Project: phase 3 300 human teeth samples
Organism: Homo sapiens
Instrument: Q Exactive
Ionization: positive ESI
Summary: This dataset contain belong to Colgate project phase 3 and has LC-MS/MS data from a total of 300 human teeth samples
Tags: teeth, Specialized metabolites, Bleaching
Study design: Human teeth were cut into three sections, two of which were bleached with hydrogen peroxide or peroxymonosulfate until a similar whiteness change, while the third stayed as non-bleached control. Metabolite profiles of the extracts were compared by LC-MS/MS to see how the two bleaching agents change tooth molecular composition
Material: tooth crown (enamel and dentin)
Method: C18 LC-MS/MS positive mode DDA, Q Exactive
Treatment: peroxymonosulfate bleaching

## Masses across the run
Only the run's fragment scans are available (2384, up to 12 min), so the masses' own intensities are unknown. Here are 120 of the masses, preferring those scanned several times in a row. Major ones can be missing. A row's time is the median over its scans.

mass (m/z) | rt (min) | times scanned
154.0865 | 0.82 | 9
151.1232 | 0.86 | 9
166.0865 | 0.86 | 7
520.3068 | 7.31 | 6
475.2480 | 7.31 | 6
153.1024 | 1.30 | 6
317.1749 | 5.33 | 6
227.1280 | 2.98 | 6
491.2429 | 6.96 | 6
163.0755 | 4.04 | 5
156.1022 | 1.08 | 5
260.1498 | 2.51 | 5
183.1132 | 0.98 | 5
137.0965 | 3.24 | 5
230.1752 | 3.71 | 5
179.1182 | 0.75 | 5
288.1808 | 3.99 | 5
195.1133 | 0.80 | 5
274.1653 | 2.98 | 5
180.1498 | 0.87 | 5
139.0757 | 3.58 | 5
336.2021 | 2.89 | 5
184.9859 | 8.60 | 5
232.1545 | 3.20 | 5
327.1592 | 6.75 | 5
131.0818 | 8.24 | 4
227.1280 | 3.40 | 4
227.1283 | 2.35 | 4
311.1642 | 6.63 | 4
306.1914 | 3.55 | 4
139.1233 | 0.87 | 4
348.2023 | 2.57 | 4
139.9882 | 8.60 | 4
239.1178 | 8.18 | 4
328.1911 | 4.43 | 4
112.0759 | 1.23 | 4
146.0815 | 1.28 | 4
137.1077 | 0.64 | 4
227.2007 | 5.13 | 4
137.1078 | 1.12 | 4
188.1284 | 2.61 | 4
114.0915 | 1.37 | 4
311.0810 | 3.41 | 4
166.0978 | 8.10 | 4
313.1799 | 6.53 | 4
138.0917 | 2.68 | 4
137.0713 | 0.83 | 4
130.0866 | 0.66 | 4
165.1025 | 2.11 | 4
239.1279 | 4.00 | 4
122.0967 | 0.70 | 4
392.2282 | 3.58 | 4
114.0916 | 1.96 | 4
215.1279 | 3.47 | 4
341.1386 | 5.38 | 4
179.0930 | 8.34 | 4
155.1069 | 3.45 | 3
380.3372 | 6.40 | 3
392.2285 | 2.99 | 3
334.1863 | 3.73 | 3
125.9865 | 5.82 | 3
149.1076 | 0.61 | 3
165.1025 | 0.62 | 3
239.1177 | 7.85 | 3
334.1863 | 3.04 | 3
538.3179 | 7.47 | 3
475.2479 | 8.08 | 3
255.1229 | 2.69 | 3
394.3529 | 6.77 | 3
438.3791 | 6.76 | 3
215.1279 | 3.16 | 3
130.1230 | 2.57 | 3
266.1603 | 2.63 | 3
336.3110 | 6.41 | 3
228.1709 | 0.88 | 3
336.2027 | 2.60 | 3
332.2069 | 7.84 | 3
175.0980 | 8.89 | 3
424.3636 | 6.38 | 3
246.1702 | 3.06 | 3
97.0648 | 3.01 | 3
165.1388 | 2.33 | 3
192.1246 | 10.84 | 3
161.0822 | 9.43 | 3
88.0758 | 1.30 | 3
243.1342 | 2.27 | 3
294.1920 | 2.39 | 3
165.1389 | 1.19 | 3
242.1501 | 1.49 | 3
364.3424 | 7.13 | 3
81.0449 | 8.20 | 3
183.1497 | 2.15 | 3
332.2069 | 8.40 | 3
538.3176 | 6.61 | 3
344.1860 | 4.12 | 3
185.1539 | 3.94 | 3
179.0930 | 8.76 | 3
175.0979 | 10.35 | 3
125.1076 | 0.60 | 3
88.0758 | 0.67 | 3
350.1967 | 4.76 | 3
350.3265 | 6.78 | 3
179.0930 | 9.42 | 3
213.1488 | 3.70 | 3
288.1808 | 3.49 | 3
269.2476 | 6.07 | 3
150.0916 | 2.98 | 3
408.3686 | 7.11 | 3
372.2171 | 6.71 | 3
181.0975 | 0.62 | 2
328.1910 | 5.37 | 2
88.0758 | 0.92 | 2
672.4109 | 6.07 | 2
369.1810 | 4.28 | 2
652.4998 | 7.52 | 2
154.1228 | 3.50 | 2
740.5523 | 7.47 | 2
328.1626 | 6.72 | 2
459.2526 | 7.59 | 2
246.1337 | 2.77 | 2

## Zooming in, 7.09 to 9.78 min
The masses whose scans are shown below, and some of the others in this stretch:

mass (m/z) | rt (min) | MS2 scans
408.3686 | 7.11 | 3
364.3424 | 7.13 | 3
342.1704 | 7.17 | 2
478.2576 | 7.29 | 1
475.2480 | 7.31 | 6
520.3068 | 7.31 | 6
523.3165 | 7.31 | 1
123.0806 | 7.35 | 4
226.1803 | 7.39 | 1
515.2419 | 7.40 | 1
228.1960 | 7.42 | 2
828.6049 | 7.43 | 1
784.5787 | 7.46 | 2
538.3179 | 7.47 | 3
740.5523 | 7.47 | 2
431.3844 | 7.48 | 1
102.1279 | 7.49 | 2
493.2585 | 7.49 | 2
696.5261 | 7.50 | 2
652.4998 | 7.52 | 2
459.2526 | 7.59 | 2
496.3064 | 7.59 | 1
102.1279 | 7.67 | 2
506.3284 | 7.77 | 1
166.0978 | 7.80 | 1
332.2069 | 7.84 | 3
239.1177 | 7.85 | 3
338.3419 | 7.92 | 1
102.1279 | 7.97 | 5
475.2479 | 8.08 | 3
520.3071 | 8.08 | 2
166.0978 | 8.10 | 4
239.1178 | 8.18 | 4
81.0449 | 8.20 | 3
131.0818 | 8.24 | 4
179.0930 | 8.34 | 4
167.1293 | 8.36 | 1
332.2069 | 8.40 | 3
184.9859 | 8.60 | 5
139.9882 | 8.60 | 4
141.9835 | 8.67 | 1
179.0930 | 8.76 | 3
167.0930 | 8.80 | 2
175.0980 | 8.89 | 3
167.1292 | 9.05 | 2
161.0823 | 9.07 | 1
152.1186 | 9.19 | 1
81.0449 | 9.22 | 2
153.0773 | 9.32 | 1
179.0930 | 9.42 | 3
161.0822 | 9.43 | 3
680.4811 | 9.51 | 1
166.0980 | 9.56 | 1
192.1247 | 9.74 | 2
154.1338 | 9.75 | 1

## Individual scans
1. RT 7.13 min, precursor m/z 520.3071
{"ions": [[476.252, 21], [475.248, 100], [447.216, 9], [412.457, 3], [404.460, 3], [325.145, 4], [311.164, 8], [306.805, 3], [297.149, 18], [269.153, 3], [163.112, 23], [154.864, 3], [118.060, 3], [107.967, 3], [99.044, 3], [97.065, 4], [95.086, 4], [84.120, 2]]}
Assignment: Tentative formulas, best first: C32H42NO5+ 0.48. Losses from the precursor: C2H7N to 475.248. Small ions: 163.112 C11H15O+.

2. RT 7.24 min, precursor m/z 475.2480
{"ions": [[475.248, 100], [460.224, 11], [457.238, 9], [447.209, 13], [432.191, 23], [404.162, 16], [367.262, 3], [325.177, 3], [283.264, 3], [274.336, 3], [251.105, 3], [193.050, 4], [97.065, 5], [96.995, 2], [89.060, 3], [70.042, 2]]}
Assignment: Losses from the precursor: H2O to 457.238. Small ions: 97.065 C6H9O+, 89.060 C4H9O2+.

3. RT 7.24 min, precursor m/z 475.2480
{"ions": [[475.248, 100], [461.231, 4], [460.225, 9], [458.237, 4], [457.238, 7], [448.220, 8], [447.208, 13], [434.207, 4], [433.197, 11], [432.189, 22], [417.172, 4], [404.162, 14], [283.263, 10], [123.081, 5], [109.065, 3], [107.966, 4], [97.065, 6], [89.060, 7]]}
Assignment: Losses from the precursor: H2O to 457.238. Small ions: 109.065 C7H9O+, 97.065 C6H9O+, 89.060 C4H9O2+. Commonly read as 89.060 (polyethylene glycol unit), though other structures fit.

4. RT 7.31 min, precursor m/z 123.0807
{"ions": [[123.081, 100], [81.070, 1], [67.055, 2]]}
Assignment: Ion formula C8H11O+; adduct and structure open. This scan alone may not settle the call.
Fragment ions:
67.055 C5H7+ (loss of C3H4O)
81.070 C6H9+ (loss of C2H2O)
Chance of each structure for C8H10O [M+H]+:
0.08 1,2,3,5-tetrahydropentalen-2-ol, OC1CC2=CCC=C2C1
0.03 2-cyclopent-2-en-1-ylprop-2-enal, C=C(C=O)C1C=CCC1
0.03 octa-1,4,7-trien-3-one, C=CCC=CC(=O)C=C
0.86 something else

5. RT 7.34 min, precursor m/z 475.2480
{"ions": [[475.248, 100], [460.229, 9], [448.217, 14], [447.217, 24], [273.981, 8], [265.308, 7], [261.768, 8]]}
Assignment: Tentative composition C30H35O5+. This ion alone may not settle the call.

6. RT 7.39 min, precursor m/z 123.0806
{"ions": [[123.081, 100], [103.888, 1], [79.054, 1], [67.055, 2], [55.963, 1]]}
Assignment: Likely formula C8H10O ([M+H]+, ion C8H11O+).
Fragment ions:
67.055 C5H7+ (loss of C3H4O)
79.054 C6H7+ (loss of C2H4O)
Chance of each structure for C8H10O [M+H]+:
0.05 2-methylidenehepta-3,6-dienal, C=CCC=CC(=C)C=O
0.05 2-cyclopent-2-en-1-ylprop-2-enal, C=C(C=O)C1C=CCC1
0.03 octa-2,4,7-trienal, C=CCC=CC=CC=O
0.87 something else

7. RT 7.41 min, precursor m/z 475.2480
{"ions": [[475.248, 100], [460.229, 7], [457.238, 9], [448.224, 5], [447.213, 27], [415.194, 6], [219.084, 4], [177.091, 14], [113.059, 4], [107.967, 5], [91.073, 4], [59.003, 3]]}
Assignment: Tentative composition C30H35O5+. This ion alone may not settle the call.

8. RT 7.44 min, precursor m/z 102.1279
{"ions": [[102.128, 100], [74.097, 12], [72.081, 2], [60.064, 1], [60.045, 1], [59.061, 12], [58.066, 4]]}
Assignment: Ion formula C6H16N+; adduct and structure open. Class: Organonitrogen compounds.
Fragment ions:
58.066 C3H8N+ (loss of C3H8)
72.081 C4H10N+ (loss of C2H6)
74.097 C4H12N+ (loss of C2H4)
102.128 C6H16N+ precursor

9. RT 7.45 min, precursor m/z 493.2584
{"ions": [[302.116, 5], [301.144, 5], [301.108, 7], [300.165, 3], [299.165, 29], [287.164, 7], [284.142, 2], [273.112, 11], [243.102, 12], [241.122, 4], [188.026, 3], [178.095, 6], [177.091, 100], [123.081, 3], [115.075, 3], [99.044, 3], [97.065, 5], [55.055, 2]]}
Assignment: Tentative composition C30H37O6+.
Fragment ions:
97.065 C6H9O+
177.091 C11H13O2+
243.102 C15H15O3+
273.112 C16H17O4+
287.164 C18H23O3+
299.165 C19H23O3+
301.108 C17H17O5+
301.144 C18H21O4+

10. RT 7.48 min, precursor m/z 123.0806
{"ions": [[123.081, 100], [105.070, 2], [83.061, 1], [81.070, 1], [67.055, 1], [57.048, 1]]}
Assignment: Likely formula C8H10O ([M+H]+, ion C8H11O+).
Fragment ions:
67.055 C5H7+ (loss of C3H4O)
81.070 C6H9+ (loss of C2H2O)
105.070 C8H9+ (loss of H2O)
Chance of each structure for C8H10O [M+H]+:
0.18 1-cyclohexa-1,4-dien-1-ylethanone, CC(=O)C1=CCC=CC1
0.09 tricyclo[3.2.1.02,7]oct-3-en-6-ol, OC1C2C=CC3C(C2)C13
0.06 1-cyclopenta-1,3-dien-1-ylpropan-2-one, CC(=O)CC1=CC=CC1
0.04 bicyclo[3.2.1]oct-6-en-3-one, O=C1CC2C=CC(C1)C2
0.63 something else

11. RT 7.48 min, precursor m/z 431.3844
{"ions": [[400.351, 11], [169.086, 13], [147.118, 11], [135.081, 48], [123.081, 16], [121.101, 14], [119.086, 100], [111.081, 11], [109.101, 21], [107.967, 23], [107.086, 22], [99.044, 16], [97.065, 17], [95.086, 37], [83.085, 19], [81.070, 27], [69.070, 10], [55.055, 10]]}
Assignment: Tentative formulas, best first: C24H51N2O4+ 0.49. Small ions: 135.081 C9H11O+, 121.101 C9H13+, 119.086 C9H11+, 111.081 C7H11O+, 109.101 C8H13+, 107.086 C8H11+, 99.044 C5H7O2+, 97.065 C6H9O+, 95.086 C7H11+, 83.085 C6H11+, 81.070 C6H9+, 69.070 C5H9+, 55.055 C4H7+.

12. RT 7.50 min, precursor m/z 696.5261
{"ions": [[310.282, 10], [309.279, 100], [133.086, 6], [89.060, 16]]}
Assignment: [M+NH4]+ of C36H70O11; a weak lead is CCCCCCCCC=CCCCCCCCC(=O)OCCOCCOCCOCCOCCOCCOCCOCCOCCO or something close to it. Class: Fatty Acyls.
Fragment ions:
89.060 C4H9O2+
133.086 C6H13O3+
309.279 C20H37O2+

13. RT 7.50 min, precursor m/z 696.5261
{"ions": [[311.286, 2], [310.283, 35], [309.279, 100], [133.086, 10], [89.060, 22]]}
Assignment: [M+NH4]+ of C36H70O11; a weak lead is CCCCCCCCC=CCCCCCCCC(=O)OCCOCCOCCOCCOCCOCCOCCOCCOCCO or something close to it. Class: Fatty Acyls.
Fragment ions:
89.060 C4H9O2+
133.086 C6H13O3+
309.279 C20H37O2+

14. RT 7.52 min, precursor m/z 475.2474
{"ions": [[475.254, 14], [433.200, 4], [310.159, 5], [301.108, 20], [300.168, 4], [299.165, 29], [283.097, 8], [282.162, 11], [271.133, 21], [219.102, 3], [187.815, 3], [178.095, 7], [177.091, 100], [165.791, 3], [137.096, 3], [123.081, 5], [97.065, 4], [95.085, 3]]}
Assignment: Tentative composition C30H35O5+. This ion alone may not settle the call.
Fragment ions:
97.065 C6H9O+
177.091 C11H13O2+
271.133 C17H19O3+
282.162 C19H22O2+•
283.097 C17H15O4+
299.165 C19H23O3+
301.108 C17H17O5+
433.200 C27H29O5+ (loss of C3H6)
475.254 C30H35O5+ precursor

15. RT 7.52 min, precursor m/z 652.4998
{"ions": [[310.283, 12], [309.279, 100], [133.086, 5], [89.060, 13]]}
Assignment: [M+NH4]+ of C34H66O10; a weak lead is CCCCCCCCC=CCCCCCCCC(=O)OCCOCCOCCOCCOCCOCCOCCOCCO or something close to it. Class: Fatty Acyls.
Fragment ions:
309.279 C20H37O2+

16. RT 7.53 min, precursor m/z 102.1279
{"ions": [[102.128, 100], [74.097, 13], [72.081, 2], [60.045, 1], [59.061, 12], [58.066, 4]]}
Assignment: [M+H]+ of C6H15N; best candidate, uncertain: Triethylamine, CCN(CC)CC. Class: Organonitrogen compounds.
Fragment ions:
58.066 C3H8N+ (loss of C3H8)
72.081 C4H10N+ (loss of C2H6)
74.097 C4H12N+ (loss of C2H4)
102.128 C6H16N+ precursor
Chance of each structure for C6H15N [M+H]+:
0.61 Triethylamine, CCN(CC)CC
0.03 hexylamine, CCCCCCN
0.36 something else

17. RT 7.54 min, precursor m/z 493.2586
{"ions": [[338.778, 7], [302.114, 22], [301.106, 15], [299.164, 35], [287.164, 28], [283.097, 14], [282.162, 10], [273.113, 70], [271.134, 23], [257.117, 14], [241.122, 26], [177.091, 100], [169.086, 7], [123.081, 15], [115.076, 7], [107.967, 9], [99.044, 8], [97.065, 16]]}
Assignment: Tentative composition C30H37O6+. This scan alone may not settle the call.
Fragment ions:
97.065 C6H9O+
99.044 C5H7O2+
115.076 C6H11O2+
169.086 C9H13O3+
177.091 C11H13O2+
241.122 C16H17O2+
257.117 C16H17O3+
271.134 C17H19O3+
273.113 C16H17O4+
283.097 C17H15O4+
287.164 C18H23O3+
299.164 C19H23O3+

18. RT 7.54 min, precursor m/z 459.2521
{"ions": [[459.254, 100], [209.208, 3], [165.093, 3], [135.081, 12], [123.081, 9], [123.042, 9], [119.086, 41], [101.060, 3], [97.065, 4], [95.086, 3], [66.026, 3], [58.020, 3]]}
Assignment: Small ions: 135.081 C9H11O+, 119.086 C9H11+, 101.060 C5H9O2+, 97.065 C6H9O+, 95.086 C7H11+.

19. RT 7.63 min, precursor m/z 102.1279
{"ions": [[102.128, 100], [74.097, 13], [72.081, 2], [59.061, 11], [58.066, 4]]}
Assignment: Likely Triethylamine, CCN(CC)CC (C6H15N, [M+H]+).
Fragment ions:
58.066 C3H8N+ (loss of C3H8)
72.081 C4H10N+ (loss of C2H6)
74.097 C4H12N+ (loss of C2H4)
102.128 C6H16N+ precursor
Chance of each structure for C6H15N [M+H]+:
0.72 Triethylamine, CCN(CC)CC
0.28 something else

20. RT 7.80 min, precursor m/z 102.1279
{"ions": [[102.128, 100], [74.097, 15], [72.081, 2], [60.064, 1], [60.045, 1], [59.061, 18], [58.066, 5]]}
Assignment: Ion formula C6H16N+; adduct and structure open. Class: Organonitrogen compounds.
Fragment ions:
58.066 C3H8N+ (loss of C3H8)
72.081 C4H10N+ (loss of C2H6)
74.097 C4H12N+ (loss of C2H4)
102.128 C6H16N+ precursor

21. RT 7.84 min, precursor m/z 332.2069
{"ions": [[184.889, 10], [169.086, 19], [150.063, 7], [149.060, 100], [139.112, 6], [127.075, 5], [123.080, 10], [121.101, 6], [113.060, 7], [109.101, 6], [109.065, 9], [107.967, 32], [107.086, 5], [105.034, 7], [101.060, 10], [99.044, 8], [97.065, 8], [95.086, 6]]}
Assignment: Likely formula C16H26O6 ([M+NH4]+, ion C16H30NO6+). This scan alone may not settle the call.
Fragment ions:
95.086 C7H11+
97.065 C6H9O+
99.044 C5H7O2+
101.060 C5H9O2+
105.034 C7H5O+
107.086 C8H11+
109.065 C7H9O+
109.101 C8H13+
113.060 C6H9O2+
121.101 C9H13+
127.075 C7H11O2+
139.112 C9H15O+
149.060 C9H9O2+
169.086 C9H13O3+

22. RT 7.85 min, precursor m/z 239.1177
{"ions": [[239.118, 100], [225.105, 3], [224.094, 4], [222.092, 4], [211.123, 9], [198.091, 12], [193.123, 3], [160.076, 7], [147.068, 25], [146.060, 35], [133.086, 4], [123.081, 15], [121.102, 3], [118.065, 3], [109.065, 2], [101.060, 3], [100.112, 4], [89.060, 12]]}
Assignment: Tentative composition C15H15N2O+. This scan alone may not settle the call.
Fragment ions:
109.065 C7H9O+
118.065 C8H8N+
146.060 C9H8NO+ (loss of C6H7N)
147.068 C9H9NO+•
160.076 C10H10NO+ (loss of C5H5N)
198.091 C13H12NO+ (loss of C2H3N)
211.123 C14H15N2+ (loss of CO)
222.092 C15H12NO+ (loss of NH3)
224.094 C14H12N2O+•
239.118 C15H15N2O+ precursor

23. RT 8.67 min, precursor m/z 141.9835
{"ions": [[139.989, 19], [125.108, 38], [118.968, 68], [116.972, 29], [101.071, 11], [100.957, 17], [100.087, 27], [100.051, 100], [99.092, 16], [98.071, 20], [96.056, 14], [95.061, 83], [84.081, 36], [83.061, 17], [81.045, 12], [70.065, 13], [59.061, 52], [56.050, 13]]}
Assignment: Unassigned.

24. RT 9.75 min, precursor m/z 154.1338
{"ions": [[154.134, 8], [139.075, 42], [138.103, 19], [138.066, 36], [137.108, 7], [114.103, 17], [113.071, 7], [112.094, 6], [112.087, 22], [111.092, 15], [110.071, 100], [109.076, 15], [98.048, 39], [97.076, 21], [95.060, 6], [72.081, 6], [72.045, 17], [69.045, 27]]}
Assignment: Likely formula C8H15N3 ([M+H]+, ion C8H16N3+).
Fragment ions:
69.045 C3H5N2+ (loss of C5H11N)
72.081 C4H10N+ (loss of C4H6N2)
95.060 C5H7N2+ (loss of C3H9N)
97.076 C5H9N2+ (loss of C3H7N)
109.076 C6H9N2+ (loss of C2H7N)
110.071 C5H8N3+ (loss of C3H8)
111.092 C6H11N2+ (loss of C2H5N)
112.087 C5H10N3+ (loss of C3H6)
114.103 C5H12N3+ (loss of C3H4)
137.108 C8H13N2+ (loss of NH3)
138.103 C7H12N3+ (loss of CH4)
154.134 C8H16N3+ precursor

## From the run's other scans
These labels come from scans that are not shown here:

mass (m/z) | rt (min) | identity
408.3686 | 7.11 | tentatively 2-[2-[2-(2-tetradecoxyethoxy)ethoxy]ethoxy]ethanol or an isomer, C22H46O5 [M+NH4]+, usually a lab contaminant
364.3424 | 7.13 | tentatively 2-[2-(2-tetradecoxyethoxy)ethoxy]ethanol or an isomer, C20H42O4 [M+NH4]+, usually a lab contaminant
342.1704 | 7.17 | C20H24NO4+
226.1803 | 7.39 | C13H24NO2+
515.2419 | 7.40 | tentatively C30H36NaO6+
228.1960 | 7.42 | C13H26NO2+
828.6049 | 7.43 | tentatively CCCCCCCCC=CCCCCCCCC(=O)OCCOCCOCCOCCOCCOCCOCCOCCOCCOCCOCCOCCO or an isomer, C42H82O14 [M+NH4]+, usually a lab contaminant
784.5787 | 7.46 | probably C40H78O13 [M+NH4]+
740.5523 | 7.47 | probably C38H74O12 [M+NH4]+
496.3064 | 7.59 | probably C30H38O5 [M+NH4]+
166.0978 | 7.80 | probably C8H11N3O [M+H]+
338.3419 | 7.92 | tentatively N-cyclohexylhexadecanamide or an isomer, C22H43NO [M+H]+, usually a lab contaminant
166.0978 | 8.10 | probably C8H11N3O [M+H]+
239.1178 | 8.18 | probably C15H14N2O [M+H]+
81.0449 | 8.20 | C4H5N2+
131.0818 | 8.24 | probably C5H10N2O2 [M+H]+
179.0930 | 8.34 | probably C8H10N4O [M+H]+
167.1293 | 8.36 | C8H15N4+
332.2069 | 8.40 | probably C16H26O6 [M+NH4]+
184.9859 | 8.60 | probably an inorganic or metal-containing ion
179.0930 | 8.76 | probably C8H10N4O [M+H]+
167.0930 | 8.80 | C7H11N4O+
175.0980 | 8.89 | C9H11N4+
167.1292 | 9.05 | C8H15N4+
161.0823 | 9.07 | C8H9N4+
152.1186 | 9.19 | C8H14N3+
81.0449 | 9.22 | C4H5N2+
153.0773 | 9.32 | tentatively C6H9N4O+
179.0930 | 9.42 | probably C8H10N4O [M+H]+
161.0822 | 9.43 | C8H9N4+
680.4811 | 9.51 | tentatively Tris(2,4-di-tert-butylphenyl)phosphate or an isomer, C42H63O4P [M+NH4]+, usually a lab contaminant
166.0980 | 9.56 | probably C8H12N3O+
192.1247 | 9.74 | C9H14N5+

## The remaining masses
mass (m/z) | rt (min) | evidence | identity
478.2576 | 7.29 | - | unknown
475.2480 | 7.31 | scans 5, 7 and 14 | tentatively C30H35O5+
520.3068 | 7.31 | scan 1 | unknown
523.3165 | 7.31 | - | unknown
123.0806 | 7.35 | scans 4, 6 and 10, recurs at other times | probably C8H10O [M+H]+ (perhaps background, or a peak's tail)
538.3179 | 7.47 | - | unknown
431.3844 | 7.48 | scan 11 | unknown
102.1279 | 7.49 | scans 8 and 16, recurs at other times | tentatively Triethylamine, C6H15N [M+H]+, usually a lab contaminant (perhaps background, or a peak's tail)
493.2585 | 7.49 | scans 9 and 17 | tentatively C30H37O6+
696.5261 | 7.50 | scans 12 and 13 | tentatively CCCCCCCCC=CCCCCCCCC(=O)OCCOCCOCCOCCOCCOCCOCCOCCOCCO or an isomer, C36H70O11 [M+NH4]+, usually a lab contaminant
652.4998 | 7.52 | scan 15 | tentatively CCCCCCCCC=CCCCCCCCC(=O)OCCOCCOCCOCCOCCOCCOCCOCCO or an isomer, C34H66O10 [M+NH4]+, usually a lab contaminant
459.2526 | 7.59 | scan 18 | unknown
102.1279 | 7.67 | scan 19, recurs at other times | likely Triethylamine, C6H15N [M+H]+, usually a lab contaminant (perhaps background, or a peak's tail)
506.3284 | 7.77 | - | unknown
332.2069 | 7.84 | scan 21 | probably C16H26O6 [M+NH4]+
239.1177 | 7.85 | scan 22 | tentatively C15H15N2O+
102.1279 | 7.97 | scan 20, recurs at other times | C6H16N+ (perhaps background, or a peak's tail)
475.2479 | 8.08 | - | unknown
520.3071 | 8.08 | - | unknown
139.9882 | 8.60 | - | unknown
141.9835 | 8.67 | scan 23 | unknown
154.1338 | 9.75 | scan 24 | probably C8H15N3 [M+H]+